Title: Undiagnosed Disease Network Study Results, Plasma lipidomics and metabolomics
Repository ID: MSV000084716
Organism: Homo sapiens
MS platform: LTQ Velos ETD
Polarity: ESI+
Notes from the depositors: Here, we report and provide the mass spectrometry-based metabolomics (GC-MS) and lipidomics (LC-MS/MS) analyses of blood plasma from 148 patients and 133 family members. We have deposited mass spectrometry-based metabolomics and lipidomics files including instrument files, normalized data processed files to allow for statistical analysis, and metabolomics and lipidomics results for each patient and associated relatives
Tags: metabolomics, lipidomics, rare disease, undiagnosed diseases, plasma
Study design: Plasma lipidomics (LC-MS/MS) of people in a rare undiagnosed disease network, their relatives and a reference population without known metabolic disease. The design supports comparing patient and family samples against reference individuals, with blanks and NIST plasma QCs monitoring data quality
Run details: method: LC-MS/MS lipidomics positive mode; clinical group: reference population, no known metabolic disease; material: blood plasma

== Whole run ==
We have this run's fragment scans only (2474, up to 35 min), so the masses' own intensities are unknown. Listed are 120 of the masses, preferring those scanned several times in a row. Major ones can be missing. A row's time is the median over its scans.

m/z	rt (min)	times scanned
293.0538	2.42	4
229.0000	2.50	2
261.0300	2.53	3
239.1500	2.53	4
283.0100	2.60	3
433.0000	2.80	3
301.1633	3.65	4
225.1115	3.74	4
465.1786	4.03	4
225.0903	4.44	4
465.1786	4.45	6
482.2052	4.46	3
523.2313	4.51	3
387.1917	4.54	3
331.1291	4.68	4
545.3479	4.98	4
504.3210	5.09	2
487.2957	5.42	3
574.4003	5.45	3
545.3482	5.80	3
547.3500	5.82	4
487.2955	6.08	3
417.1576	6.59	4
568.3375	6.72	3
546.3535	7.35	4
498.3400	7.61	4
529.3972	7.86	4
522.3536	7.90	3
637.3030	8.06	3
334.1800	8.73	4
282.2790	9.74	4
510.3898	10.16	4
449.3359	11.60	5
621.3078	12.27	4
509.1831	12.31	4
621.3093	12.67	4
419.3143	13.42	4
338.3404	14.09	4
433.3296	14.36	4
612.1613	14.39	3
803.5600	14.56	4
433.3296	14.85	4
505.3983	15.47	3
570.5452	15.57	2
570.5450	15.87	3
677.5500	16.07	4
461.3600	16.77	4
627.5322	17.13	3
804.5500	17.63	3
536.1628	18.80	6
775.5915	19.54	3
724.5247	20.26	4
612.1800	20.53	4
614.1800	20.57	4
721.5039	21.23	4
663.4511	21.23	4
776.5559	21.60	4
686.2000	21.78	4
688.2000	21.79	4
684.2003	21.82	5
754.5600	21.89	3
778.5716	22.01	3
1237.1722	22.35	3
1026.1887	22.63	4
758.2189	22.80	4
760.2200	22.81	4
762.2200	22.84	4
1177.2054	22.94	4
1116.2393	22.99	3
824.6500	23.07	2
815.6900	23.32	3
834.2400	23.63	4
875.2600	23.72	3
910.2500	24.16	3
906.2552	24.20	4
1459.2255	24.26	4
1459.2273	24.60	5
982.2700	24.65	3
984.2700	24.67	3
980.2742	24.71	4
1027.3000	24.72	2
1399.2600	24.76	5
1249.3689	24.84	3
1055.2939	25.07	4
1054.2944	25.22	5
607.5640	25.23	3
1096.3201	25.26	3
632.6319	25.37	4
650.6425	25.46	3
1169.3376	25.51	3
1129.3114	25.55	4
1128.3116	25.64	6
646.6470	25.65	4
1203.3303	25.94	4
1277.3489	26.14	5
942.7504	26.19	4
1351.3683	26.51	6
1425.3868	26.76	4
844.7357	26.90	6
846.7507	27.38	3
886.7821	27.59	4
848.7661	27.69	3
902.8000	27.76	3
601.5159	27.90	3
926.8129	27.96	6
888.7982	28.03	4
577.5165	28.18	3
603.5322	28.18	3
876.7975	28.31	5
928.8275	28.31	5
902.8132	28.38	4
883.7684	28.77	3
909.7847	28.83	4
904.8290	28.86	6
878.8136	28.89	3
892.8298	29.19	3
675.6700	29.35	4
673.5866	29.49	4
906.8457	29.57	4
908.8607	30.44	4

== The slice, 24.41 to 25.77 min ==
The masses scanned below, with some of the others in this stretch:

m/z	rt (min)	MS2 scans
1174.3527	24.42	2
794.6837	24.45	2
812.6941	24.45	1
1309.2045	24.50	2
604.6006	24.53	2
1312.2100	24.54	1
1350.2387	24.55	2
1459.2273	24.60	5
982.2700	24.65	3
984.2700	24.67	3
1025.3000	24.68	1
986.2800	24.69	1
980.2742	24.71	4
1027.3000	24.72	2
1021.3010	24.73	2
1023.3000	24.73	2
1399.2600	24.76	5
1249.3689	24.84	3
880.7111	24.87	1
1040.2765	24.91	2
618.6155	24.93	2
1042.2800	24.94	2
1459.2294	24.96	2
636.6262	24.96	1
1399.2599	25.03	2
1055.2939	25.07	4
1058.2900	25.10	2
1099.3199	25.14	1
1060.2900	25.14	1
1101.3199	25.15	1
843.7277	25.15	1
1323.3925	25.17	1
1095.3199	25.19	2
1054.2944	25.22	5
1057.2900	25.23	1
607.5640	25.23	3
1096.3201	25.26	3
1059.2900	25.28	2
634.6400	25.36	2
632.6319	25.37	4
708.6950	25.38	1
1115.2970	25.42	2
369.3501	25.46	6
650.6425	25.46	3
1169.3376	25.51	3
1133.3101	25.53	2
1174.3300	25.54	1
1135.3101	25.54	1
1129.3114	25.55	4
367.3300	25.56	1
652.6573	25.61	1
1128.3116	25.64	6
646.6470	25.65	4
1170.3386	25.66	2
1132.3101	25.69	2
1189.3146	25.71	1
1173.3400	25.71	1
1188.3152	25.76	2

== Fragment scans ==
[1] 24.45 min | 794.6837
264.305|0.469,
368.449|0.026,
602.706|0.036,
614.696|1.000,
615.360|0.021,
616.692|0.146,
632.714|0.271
Composition C48H92NO7+; not identified further. This scan alone may not settle the call.

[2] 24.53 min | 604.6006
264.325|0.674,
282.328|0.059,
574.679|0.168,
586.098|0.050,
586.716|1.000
Composition C40H78NO2+; not identified further. This scan alone may not settle the call. Some main peaks are unassigned, so the spectrum may be mixed.

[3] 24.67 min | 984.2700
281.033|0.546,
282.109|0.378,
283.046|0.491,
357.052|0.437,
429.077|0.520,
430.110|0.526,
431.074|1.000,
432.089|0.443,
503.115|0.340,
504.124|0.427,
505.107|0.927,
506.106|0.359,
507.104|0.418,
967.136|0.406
Reads as siloxane background ion. This scan alone may not settle the call.

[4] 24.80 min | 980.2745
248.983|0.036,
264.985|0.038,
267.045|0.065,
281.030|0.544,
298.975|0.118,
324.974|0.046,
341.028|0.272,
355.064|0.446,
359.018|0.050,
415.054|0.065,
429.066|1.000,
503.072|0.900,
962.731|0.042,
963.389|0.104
Ion C45H51NNaO22+, likely [M+Na]+ of C45H51NO22; structure open. This scan alone may not settle the call.
Assigned peaks: 298.975 C6H5NO13+• | 341.028 C17H9O8+ | 355.064 C15H15O10+

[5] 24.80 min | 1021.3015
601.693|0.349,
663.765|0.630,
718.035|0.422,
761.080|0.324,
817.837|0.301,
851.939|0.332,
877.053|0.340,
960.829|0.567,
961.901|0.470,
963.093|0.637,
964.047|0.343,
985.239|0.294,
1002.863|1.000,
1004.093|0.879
Best ion formula, uncertain: C47H54N2NaO22+. Another ion of the same compound would help confirm this. Some main peaks are unassigned, so the spectrum may be mixed.

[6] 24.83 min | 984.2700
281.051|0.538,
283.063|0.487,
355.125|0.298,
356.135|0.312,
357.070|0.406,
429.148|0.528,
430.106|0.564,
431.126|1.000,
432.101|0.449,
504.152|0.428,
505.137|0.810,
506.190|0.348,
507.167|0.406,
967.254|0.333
Reads as siloxane background ion. This scan alone may not settle the call.

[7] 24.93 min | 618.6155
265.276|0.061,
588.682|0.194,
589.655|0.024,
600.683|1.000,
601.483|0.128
Reads as inorganic or metal-containing ion. This scan alone may not settle the call.

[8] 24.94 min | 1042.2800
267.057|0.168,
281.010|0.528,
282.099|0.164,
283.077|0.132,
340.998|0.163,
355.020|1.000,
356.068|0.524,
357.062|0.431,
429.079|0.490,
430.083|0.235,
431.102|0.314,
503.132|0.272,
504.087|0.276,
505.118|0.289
Reads as siloxane background ion. This scan alone may not settle the call.

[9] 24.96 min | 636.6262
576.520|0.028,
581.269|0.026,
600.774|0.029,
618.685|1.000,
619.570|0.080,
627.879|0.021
Best ion formula, uncertain: C41H82NO3+. Some main peaks are unassigned, so the spectrum may be mixed.

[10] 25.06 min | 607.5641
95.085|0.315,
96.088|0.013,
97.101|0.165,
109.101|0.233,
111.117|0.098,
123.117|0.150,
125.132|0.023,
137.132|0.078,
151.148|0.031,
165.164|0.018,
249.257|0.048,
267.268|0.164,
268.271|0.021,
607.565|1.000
Composition C39H75O4+; not identified further.
Assigned peaks: 95.085 C7H11+ | 97.101 C7H13+ | 109.101 C8H13+ | 111.117 C8H15+ | 123.117 C9H15+ | 125.132 C9H17+ | 137.132 C10H17+ | 151.148 C11H19+ | 165.164 C12H21+ | 249.257 C18H33+ | 267.268 C18H35O+ | 607.565 C39H75O4+ precursor

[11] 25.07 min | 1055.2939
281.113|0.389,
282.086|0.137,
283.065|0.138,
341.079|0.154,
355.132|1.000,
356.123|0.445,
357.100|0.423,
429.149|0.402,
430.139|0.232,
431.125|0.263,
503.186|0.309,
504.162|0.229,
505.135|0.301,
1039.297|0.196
Reads as siloxane background ion. This scan alone may not settle the call.

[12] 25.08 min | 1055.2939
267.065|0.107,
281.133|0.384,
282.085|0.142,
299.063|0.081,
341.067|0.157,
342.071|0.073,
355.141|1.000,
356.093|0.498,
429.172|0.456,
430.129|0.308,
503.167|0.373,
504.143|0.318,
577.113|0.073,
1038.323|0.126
Reads as siloxane background ion. This scan alone may not settle the call.

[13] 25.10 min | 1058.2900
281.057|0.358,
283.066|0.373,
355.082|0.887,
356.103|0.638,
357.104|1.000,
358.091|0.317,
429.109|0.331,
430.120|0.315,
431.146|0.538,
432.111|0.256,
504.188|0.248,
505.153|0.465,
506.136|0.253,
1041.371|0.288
Reads as siloxane background ion. This scan alone may not settle the call.

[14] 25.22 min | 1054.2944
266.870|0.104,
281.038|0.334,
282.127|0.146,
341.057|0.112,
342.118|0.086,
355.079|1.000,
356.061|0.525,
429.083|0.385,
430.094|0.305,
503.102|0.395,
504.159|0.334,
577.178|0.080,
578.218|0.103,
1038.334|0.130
Reads as siloxane background ion. This scan alone may not settle the call.

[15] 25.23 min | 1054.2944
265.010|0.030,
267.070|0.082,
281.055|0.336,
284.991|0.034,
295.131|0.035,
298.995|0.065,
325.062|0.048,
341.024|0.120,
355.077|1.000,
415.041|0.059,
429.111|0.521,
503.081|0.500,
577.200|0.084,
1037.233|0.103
Reads as siloxane background ion. This scan alone may not settle the call.

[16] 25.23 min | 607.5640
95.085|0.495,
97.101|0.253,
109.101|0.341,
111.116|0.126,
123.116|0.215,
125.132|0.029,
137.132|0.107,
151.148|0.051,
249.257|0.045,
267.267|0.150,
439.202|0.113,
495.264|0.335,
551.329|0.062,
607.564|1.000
Ion C39H75O4+, likely [M+H-H2O]+ of C39H76O5; structure open. Class: Glycerolipids.
Assigned peaks: 95.085 C7H11+ | 97.101 C7H13+ | 109.101 C8H13+ | 111.116 C8H15+ | 123.116 C9H15+ | 125.132 C9H17+ | 137.132 C10H17+ | 151.148 C11H19+ | 249.257 C18H33+ | 267.267 C18H35O+ | 607.564 C39H75O4+ precursor

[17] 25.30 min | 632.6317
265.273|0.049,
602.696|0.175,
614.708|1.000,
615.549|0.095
Best ion formula, uncertain: C42H82NO2+. This scan alone may not settle the call. Some main peaks are unassigned, so the spectrum may be mixed.

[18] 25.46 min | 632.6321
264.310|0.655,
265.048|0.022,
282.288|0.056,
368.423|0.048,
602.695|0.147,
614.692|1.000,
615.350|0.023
Reads as inorganic or metal-containing ion.

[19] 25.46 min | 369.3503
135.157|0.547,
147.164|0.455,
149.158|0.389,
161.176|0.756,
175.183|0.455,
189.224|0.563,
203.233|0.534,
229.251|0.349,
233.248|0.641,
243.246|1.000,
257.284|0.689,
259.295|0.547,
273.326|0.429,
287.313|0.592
Composition C27H45+; not identified further. This scan alone may not settle the call. Some main peaks are unassigned, so the spectrum may be mixed.

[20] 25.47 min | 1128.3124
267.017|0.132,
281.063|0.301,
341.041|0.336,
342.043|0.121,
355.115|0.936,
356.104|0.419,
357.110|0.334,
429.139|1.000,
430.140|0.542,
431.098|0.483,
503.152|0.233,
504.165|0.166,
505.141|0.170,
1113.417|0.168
Reads as siloxane background ion. This scan alone may not settle the call.

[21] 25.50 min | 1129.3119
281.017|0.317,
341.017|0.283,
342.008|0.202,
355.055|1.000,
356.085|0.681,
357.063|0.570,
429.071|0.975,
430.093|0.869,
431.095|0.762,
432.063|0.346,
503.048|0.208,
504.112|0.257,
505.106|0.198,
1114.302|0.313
Reads as siloxane background ion. This scan alone may not settle the call.

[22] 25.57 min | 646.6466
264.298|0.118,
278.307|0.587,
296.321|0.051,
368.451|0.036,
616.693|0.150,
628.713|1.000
Composition C43H84NO2+; not identified further. This scan alone may not settle the call. Some main peaks are unassigned, so the spectrum may be mixed.

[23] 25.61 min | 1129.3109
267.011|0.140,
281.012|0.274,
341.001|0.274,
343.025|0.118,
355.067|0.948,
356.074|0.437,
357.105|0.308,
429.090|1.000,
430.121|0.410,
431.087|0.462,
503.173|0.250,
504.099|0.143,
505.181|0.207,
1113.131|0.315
Reads as siloxane background ion. This scan alone may not settle the call.

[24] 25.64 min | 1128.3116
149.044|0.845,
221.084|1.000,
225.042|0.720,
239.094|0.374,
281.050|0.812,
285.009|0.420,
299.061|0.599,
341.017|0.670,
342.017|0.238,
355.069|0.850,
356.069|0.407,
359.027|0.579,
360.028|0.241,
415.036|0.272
Small ions: 149.044 C5H9O5+.

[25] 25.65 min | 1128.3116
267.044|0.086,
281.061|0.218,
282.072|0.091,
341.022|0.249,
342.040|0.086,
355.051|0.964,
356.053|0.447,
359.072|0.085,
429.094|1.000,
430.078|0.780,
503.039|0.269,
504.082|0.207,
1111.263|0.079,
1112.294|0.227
Reads as siloxane background ion. This scan alone may not settle the call.

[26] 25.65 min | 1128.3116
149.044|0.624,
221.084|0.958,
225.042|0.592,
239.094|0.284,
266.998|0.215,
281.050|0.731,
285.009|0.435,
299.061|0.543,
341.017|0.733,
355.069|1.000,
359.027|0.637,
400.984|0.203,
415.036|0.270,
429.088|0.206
Small ions: 149.044 C5H9O5+.

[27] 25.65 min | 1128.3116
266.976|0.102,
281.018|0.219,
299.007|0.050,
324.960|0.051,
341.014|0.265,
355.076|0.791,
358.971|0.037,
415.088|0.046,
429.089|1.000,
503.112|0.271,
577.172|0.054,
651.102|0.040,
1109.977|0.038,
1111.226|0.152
Reads as siloxane background ion. This scan alone may not settle the call.

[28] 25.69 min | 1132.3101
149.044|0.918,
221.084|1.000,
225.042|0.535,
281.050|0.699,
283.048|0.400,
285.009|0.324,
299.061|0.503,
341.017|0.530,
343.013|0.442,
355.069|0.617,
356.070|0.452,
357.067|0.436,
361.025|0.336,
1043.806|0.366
Small ions: 149.044 C5H9O5+.

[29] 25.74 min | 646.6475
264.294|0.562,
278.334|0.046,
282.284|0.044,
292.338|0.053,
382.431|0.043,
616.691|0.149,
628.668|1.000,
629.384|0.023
Best ion formula, uncertain: C43H84NO2+. This scan alone may not settle the call. Some main peaks are unassigned, so the spectrum may be mixed.

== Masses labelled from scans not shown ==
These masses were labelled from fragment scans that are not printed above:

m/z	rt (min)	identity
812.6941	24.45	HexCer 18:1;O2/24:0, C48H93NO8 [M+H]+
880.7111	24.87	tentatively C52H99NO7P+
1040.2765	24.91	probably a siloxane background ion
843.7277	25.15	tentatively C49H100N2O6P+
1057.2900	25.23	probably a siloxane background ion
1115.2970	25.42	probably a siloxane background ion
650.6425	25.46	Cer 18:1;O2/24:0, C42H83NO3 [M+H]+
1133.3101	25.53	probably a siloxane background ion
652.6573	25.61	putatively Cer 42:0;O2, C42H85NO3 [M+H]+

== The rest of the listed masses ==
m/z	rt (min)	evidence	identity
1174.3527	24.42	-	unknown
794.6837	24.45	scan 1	probably C48H92NO7+
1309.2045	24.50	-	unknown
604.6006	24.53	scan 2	probably C40H78NO2+ (the spectrum may be mixed)
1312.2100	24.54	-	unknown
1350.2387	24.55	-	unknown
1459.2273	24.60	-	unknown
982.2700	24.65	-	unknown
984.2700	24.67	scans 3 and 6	probably a siloxane background ion
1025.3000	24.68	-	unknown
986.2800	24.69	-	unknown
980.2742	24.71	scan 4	probably C45H51NO22 [M+Na]+
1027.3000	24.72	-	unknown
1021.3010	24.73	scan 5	tentatively C47H54N2NaO22+ (the spectrum may be mixed)
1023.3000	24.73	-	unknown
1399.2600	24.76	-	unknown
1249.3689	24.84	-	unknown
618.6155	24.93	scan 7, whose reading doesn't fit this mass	unknown
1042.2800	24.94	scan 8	probably a siloxane background ion
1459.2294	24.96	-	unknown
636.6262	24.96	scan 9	tentatively C41H82NO3+ (the spectrum may be mixed)
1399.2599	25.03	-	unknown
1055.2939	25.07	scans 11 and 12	probably a siloxane background ion
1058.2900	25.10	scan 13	probably a siloxane background ion
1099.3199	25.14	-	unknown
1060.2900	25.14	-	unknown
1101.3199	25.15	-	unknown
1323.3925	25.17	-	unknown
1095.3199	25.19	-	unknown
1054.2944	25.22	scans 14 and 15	probably a siloxane background ion
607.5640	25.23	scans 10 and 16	probably C39H76O5 [M+H-H2O]+
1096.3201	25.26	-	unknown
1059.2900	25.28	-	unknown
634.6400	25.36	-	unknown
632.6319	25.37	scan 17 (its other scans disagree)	tentatively C42H82NO2+ (the spectrum may be mixed)
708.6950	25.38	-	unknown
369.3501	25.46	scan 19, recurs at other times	probably C27H45+ (the spectrum may be mixed) (perhaps background, or a peak's tail)
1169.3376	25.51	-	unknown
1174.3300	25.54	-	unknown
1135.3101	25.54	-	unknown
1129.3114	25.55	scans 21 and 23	probably a siloxane background ion
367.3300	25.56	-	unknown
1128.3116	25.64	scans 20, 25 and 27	probably a siloxane background ion
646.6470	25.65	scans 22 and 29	probably C43H84NO2+ (the spectrum may be mixed)
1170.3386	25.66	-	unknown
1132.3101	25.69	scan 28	unknown
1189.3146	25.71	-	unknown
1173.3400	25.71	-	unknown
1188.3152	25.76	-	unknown